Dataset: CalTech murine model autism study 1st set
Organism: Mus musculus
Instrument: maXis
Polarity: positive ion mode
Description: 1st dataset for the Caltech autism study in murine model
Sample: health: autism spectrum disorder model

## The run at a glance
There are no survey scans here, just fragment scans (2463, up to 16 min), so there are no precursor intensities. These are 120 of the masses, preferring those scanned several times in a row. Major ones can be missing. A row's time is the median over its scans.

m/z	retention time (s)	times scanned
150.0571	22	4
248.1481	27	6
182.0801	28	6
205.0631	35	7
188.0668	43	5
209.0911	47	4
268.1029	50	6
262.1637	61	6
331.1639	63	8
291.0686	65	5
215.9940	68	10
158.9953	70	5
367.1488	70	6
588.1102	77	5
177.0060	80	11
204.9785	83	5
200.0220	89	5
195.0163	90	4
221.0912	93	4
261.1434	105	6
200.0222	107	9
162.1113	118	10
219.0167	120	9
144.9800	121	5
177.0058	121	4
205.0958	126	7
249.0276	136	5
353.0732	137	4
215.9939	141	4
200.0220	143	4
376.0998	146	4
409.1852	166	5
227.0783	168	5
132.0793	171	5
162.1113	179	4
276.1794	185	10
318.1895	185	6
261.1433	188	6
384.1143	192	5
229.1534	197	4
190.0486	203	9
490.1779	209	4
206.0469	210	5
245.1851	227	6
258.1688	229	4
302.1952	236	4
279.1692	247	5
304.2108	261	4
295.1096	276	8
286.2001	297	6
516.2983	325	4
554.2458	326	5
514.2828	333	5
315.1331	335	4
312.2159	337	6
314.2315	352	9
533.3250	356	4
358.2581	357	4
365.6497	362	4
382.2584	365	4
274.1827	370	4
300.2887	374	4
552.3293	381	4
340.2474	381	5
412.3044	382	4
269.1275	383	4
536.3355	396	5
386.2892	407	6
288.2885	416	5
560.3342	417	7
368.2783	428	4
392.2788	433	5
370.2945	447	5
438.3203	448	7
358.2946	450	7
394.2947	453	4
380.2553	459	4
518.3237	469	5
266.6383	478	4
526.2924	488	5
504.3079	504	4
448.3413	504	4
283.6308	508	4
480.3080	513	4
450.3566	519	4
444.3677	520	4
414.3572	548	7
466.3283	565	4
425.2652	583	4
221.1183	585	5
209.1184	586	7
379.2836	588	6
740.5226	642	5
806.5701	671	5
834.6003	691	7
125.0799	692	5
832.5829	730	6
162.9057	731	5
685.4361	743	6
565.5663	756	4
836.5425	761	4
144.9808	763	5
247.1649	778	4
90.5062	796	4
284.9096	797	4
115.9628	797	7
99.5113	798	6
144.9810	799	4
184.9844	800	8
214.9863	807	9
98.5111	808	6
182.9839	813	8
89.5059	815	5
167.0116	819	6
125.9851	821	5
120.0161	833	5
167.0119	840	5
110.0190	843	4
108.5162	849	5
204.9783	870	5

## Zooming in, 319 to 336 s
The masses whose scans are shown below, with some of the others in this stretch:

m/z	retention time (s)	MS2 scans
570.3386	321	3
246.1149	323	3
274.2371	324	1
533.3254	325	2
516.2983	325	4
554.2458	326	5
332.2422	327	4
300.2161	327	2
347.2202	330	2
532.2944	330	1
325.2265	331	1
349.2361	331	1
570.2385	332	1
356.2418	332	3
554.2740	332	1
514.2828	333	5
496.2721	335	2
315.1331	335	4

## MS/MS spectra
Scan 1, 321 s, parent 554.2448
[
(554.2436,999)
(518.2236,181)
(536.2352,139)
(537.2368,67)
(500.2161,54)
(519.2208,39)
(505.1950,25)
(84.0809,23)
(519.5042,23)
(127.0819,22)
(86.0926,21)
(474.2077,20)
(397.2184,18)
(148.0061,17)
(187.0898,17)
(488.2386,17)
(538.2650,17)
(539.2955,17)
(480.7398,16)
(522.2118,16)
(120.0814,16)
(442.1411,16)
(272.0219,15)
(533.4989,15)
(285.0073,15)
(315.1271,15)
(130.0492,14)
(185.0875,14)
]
C30H34F2N3O5+ fits the precursor's mass; [M+H]+ of C30H33F2N3O5. Structure not assigned.
Fragment ions:
  84.0809 = C5H10N+
  120.0814 = C5H11FNO+
  130.0492 = C5H8NO3+
  185.0875 = C9H11F2N2+
  442.1411 = C24H22F2NO5+ (C6H12N2 lost)
  488.2386 = C30H34NO5+ (F2N2 lost)
  500.2161 = C28H32F2NO5+ (C2H2N2 lost)
  518.2236 = C30H30F2N3O3+ (2 H2O lost)
  519.2208 = C30H32FN2O5+ (H2FN lost)
  522.2118 = C29H30F2N3O4+ (CH4O lost)
  536.2352 = C30H32F2N3O4+ (H2O lost)
  554.2436 = C30H34F2N3O5+ precursor

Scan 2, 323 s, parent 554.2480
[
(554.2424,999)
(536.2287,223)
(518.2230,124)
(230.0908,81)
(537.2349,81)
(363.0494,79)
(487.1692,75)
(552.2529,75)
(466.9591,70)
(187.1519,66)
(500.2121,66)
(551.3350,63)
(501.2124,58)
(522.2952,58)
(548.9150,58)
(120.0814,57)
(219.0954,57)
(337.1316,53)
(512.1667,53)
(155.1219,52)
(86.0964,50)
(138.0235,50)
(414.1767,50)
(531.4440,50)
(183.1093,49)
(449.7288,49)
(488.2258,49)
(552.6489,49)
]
Mass differences fit 2 H2O to 518.2230, 3 H2O to 500.2121. By mass alone: 86.0964 C5H12N+. Possible markers: 86.0964 (leucine or isoleucine immonium).

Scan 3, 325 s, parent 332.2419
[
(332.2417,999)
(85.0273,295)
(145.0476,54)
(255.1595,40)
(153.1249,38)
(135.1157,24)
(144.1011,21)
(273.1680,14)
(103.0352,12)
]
Lipid: CAR 10:0;O (C17H33NO5, [M+H]+).
Fragment ions:
  85.0273 = C4H5O2+
  135.1157 = C10H15+
  144.1011 = C7H14NO2+ (C10H20O3 lost)
  145.0476 = C6H9O4+ (C11H25NO lost)
  153.1249 = C10H17O+ (C7H17NO4 lost)
  255.1595 = C14H23O4+
  273.1680 = C14H25O5+ (C3H9N lost)
  332.2417 = C17H34NO5+ precursor

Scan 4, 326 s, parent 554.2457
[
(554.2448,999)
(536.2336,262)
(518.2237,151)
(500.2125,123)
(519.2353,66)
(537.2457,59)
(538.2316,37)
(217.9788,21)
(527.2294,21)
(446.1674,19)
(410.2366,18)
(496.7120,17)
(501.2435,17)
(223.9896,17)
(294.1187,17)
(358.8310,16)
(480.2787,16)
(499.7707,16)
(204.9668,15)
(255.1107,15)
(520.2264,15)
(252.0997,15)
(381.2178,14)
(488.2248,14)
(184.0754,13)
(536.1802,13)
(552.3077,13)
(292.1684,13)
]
Mass differences fit H2O to 536.2336, 2 H2O to 518.2237, 3 H2O to 500.2125.

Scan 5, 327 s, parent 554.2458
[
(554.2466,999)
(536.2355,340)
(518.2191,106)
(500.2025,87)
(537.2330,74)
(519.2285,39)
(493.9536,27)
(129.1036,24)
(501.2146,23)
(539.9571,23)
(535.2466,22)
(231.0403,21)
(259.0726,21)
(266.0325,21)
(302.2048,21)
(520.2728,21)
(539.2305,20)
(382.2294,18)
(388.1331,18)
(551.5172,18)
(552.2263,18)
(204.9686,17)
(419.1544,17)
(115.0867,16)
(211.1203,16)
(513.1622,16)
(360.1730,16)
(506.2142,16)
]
Mass differences fit H2O to 536.2355. Formula candidates: C27H37N3NaO8+, score 0.18.

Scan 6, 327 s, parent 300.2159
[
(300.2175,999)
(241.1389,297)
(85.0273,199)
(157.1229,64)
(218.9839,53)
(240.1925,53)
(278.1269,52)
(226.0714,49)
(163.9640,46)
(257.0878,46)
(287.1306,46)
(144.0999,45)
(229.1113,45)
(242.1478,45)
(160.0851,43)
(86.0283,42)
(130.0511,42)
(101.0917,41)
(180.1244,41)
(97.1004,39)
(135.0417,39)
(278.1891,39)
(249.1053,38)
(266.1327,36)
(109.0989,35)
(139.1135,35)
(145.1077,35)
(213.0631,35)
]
CAR 9:1, C16H29NO4, [M+H]+; acylcarnitine by its class-specific fragments.
Fragment ions:
  85.0273 = C4H5O2+
  97.1004 = C7H13+
  109.0989 = C8H13+ (C8H17NO4 lost)
  135.0417 = C8H7O2+
  144.0999 = C7H14NO2+ (C9H16O2 lost)
  240.1925 = C14H26NO2+ (C2H4O2 lost)
  300.2175 = C16H30NO4+ precursor

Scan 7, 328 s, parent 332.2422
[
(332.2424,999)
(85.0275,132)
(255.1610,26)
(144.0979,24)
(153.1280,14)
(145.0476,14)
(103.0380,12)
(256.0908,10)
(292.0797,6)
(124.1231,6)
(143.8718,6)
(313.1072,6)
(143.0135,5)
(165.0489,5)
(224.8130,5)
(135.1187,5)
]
Ion formula C17H34NO5+; adduct and structure open. This scan alone may not settle the call. (p = 0.95).
Fragment ions:
  85.0275 = C4H5O2+
  103.0380 = C4H7O3+
  145.0476 = C6H9O4+ (C11H25NO lost)
  332.2424 = C17H34NO5+ precursor

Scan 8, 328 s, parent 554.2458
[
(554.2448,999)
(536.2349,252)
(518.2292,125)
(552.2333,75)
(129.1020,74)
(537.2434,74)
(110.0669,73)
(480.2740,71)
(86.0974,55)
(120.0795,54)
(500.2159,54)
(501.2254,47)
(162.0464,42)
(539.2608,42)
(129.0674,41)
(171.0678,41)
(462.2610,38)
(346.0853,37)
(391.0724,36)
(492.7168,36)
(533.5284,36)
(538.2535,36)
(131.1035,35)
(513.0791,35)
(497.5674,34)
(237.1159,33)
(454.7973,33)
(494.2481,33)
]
Mass differences fit H2O to 536.2349, 3 H2O to 500.2159.

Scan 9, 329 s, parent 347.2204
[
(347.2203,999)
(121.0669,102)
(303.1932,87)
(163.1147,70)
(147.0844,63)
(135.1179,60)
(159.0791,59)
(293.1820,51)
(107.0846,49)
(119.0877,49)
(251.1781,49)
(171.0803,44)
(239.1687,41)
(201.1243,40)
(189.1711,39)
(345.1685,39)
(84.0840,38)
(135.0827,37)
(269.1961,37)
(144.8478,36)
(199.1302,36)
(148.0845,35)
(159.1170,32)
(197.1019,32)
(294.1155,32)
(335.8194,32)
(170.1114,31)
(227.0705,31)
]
Ion formula probably C21H31O4+.

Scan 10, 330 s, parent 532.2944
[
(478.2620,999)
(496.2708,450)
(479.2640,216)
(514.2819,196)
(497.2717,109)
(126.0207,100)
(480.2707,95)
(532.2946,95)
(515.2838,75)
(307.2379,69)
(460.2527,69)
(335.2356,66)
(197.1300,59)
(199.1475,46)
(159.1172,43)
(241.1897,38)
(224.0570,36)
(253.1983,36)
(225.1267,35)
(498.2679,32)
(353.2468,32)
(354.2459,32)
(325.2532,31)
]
Tentatively CC(CC(O)C(=O)NCCS(=O)(=O)O)C1CCC2C3C(O)CC4CC(O)CCC4(C)C3CC(O)C12C or a related isomer (C26H45NO8S, [M+H]+). (p = 0.51). Likely class: Steroids and steroid derivatives.
Fragment ions:
  126.0207 = C2H8NO3S+
  197.1300 = C15H17+
  199.1475 = C15H19+
  307.2379 = C23H31+
  478.2620 = C26H40NO5S+ (3 H2O lost)
  496.2708 = C26H42NO6S+ (2 H2O lost)
  514.2819 = C26H44NO7S+ (H2O lost)
  532.2946 = C26H46NO8S+ precursor
Possible structures for C26H45NO8S [M+H]+ (probability):
  31% CC(CC(O)C(=O)NCCS(=O)(=O)O)C1CCC2C3C(O)CC4CC(O)CCC4(C)C3CC(O)C12C
  3% CC(CC(O)C(=O)NCCS(=O)(=O)O)C1CC(O)C2C3C(O)CC4CC(O)CCC4(C)C3CCC12C
  66% not listed

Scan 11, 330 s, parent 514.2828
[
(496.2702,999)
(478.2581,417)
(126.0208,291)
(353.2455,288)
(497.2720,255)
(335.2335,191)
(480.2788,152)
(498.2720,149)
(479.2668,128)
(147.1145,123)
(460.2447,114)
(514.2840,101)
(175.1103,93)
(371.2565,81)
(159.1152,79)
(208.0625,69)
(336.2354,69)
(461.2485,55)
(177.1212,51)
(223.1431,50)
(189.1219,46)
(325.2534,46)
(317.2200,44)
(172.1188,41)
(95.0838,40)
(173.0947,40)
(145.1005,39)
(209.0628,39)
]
Elutes with scan 10, and together they fit one molecule, C26H45NO8S, as [M+H]+ there and [M+H-H2O]+ here. So this ion is probably C26H44NO7S+.
Fragment ions:
  95.0838 = C7H11+
  126.0208 = C2H8NO3S+
  147.1145 = C11H15+
  159.1152 = C12H15+
  173.0947 = C12H13O+
  175.1103 = C12H15O+
  208.0625 = C7H14NO4S+
  325.2534 = C20H37OS+ (C6H7NO6 lost)
  335.2335 = C24H31O+
  478.2581 = C26H40NO5S+ (2 H2O lost)
  496.2702 = C26H42NO6S+ (H2O lost)
  514.2840 = C26H44NO7S+ precursor
Possible structures for C26H43NO7S [M+H]+ (probability):
  11% CC(CCC(=O)NCCS(=O)(=O)O)C1CCC2C3C(=O)C(O)C4CC(O)CCC4(C)C3CCC12C (in silico)
  9% 7-oxo-taurodeoxycholate, CC(CCC(=O)NCCS(=O)(=O)O)C1CCC2C3C(=O)CC4CC(O)CCC4(C)C3CC(O)C12C
  80% not listed

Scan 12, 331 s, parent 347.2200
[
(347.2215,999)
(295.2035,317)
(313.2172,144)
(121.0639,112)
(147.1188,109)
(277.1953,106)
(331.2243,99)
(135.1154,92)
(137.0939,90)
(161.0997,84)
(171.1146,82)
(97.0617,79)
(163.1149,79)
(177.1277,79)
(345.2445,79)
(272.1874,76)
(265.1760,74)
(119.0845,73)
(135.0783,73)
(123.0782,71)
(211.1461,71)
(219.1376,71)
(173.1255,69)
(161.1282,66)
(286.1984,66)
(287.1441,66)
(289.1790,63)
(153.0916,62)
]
Ion formula C21H31O4+; adduct and structure open.

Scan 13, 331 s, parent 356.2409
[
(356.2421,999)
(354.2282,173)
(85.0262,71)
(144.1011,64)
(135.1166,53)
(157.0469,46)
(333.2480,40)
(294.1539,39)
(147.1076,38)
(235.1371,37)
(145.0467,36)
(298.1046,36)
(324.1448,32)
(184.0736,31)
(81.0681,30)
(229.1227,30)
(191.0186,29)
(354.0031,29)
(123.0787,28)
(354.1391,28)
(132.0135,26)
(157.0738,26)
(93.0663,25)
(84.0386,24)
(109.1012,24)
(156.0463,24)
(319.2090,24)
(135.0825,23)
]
By mass alone: 135.1166 C10H15+, 109.1012 C8H13+.

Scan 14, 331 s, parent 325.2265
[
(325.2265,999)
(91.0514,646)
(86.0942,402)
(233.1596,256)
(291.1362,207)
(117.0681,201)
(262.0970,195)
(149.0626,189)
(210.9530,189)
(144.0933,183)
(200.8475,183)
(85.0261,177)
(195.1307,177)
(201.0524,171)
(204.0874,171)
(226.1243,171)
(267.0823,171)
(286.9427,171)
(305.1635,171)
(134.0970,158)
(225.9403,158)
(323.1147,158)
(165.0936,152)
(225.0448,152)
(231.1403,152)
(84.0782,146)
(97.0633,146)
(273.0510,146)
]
Ion formula probably C21H29N2O+. Some main peaks are unassigned, so the spectrum may be mixed.

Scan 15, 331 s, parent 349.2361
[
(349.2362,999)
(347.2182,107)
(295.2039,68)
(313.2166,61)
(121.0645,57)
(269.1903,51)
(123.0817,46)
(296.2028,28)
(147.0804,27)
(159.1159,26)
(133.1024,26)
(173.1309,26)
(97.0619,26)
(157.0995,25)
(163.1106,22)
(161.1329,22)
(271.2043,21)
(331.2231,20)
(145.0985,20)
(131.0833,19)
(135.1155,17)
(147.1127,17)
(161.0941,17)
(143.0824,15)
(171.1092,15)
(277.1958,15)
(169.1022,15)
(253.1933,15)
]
Ion formula C21H33O4+; adduct and structure open. (p = 0.98).
Fragment ions:
  121.0645 = C8H9O+
  131.0833 = C10H11+
  135.1155 = C10H15+
  147.0804 = C10H11O+
  157.0995 = C12H13+ (C9H20O4 lost)
  159.1159 = C12H15+ (C9H18O4 lost)
  161.0941 = C11H13O+ (C10H20O3 lost)
  163.1106 = C11H15O+ (C10H18O3 lost)
  173.1309 = C13H17+ (C8H16O4 lost)
  253.1933 = C19H25+
  269.1903 = C19H25O+
  271.2043 = C19H27O+ (C2H6O3 lost)
  295.2039 = C21H27O+ (3 H2O lost)
  313.2166 = C21H29O2+ (2 H2O lost)
  331.2231 = C21H31O3+ (H2O lost)
  349.2362 = C21H33O4+ precursor

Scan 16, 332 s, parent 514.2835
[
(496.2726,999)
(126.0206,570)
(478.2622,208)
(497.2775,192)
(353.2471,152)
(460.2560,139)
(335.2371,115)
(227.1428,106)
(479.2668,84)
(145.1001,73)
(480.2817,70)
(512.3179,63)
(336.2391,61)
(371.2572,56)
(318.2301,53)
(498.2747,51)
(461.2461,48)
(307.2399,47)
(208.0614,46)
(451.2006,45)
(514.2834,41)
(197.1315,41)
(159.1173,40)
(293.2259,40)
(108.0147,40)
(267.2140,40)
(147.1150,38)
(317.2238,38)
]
Appears at about the same time as scan 10, and together they fit one molecule, C26H45NO8S, as [M+H]+ there and [M+H-H2O]+ here. So this ion is probably C26H44NO7S+.
Fragment ions:
  126.0206 = C2H8NO3S+
  145.1001 = C11H13+
  197.1315 = C15H17+
  208.0614 = C7H14NO4S+
  293.2259 = C19H33S+
  307.2399 = C23H31+
  478.2622 = C26H40NO5S+ (2 H2O lost)
  496.2726 = C26H42NO6S+ (H2O lost)
  514.2834 = C26H44NO7S+ precursor
Possible structures for C26H43NO7S [M+H]+ (probability):
  11% CC(CCC(=O)NCCS(=O)(=O)O)C1CCC2C3C(=O)C(O)C4CC(O)CCC4(C)C3CCC12C (in silico)
  9% 7-oxo-taurodeoxycholate, CC(CCC(=O)NCCS(=O)(=O)O)C1CCC2C3C(=O)CC4CC(O)CCC4(C)C3CC(O)C12C
  80% not listed

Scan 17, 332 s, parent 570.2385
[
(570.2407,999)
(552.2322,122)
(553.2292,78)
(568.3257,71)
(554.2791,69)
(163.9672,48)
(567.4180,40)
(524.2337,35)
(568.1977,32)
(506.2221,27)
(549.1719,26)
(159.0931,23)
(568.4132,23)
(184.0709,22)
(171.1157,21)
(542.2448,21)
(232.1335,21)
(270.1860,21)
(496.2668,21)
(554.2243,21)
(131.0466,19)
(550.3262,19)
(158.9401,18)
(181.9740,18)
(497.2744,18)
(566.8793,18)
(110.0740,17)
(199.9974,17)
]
Mass differences fit CO to 542.2448, CH2O2 to 524.2337, CH2O2 + H2O to 506.2221. By mass alone: 171.1157 C13H15+.

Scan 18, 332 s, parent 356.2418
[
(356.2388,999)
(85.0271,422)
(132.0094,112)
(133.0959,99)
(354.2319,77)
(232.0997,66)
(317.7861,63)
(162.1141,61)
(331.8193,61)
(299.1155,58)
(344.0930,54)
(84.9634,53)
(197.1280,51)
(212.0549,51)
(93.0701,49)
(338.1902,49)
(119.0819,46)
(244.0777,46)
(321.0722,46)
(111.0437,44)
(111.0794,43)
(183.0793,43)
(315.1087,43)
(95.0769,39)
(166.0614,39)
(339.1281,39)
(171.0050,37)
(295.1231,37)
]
Ion formula probably C19H34NO5+.

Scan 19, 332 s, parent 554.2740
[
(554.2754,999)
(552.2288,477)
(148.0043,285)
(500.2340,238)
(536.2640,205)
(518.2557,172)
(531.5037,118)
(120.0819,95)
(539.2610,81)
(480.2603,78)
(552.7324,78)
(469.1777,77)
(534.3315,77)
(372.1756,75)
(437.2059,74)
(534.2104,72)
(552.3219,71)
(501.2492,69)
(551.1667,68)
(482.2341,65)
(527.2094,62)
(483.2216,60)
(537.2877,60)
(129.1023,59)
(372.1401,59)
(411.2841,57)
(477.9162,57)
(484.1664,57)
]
Elutes with scan 10, and together they fit one molecule, C26H45NO8S, as [M+H]+ there and [M+Na]+ here. The ion is then C26H45NNaO8S+.

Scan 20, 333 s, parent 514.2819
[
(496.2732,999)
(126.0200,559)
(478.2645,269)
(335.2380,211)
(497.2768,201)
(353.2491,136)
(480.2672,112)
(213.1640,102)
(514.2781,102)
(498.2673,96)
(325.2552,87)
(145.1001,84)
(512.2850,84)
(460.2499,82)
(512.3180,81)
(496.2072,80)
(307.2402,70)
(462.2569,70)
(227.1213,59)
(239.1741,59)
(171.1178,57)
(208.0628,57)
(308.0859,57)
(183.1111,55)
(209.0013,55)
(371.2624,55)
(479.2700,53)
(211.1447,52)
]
Appears at about the same time as scan 10, and the two masses fit one molecule, C26H45NO8S, as [M+H]+ there and [M+H-H2O]+ here. The ion is then C26H44NO7S+.
Fragment ions:
  126.0200 = C2H8NO3S+
  145.1001 = C11H13+
  171.1178 = C10H19S+
  208.0628 = C7H14NO4S+
  211.1447 = C16H19+
  325.2552 = C20H37OS+ (C6H7NO6 lost)
  460.2499 = C26H38NO4S+ (3 H2O lost)
  496.2732 = C26H42NO6S+ (H2O lost)
  514.2781 = C26H44NO7S+ precursor
Possible structures for C26H43NO7S [M+H]+ (probability):
  11% CC(CCC(=O)NCCS(=O)(=O)O)C1CCC2C3C(=O)C(O)C4CC(O)CCC4(C)C3CCC12C (in silico)
  9% 7-oxo-taurodeoxycholate, CC(CCC(=O)NCCS(=O)(=O)O)C1CCC2C3C(=O)CC4CC(O)CCC4(C)C3CC(O)C12C
  80% not listed

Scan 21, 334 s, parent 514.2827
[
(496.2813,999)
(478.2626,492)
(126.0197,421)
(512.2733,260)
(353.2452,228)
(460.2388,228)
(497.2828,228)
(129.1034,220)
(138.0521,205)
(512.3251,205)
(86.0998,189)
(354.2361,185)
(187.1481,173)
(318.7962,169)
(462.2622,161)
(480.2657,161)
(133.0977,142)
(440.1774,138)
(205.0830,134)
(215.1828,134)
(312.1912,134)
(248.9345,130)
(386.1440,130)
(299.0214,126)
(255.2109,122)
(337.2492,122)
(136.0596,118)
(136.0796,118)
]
Appears at about the same time as scan 10, and together they fit one molecule, C26H45NO8S, as [M+H]+ there and [M+H-H2O]+ here. So this ion is probably C26H44NO7S+.

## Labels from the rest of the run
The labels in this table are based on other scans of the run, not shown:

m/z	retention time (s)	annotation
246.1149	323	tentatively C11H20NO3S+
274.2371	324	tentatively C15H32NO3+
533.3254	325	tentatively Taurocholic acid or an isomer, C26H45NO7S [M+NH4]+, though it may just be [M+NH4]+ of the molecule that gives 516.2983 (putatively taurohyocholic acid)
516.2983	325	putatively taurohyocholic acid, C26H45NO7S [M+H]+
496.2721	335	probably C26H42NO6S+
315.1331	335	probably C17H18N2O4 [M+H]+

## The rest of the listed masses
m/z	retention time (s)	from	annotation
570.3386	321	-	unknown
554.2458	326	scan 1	probably C30H33F2N3O5 [M+H]+
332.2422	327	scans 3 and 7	CAR 10:0;O, C17H33NO5 [M+H]+
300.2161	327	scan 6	CAR 9:1, C16H29NO4 [M+H]+
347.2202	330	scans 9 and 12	tentatively C21H31O4+
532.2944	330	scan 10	tentatively CC(CC(O)C(=O)NCCS(=O)(=O)O)C1CCC2C3C(O)CC4CC(O)CCC4(C)C3CC(O)C12C or an isomer, C26H45NO8S [M+H]+
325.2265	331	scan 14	tentatively C21H29N2O+ (the spectrum may be mixed)
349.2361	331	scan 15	C21H33O4+
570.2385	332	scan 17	unknown
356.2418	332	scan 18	tentatively C19H34NO5+
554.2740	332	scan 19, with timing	probably [M+Na]+ of the molecule that gives 532.2944 (C26H45NO8S)
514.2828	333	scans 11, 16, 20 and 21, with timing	probably [M+H-H2O]+ of the molecule that gives 532.2944 (C26H45NO8S)

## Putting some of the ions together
- At 330 s, 3 masses probably come from one molecule, tentatively CC(CC(O)C(=O)NCCS(=O)(=O)O)C1CCC2C3C(O)CC4CC(O)CCC4(C)C3CC(O)C12C or an isomer (C26H45NO8S): 532.2944 [M+H]+, 554.2740 [M+Na]+ and 514.2828 [M+H-H2O]+.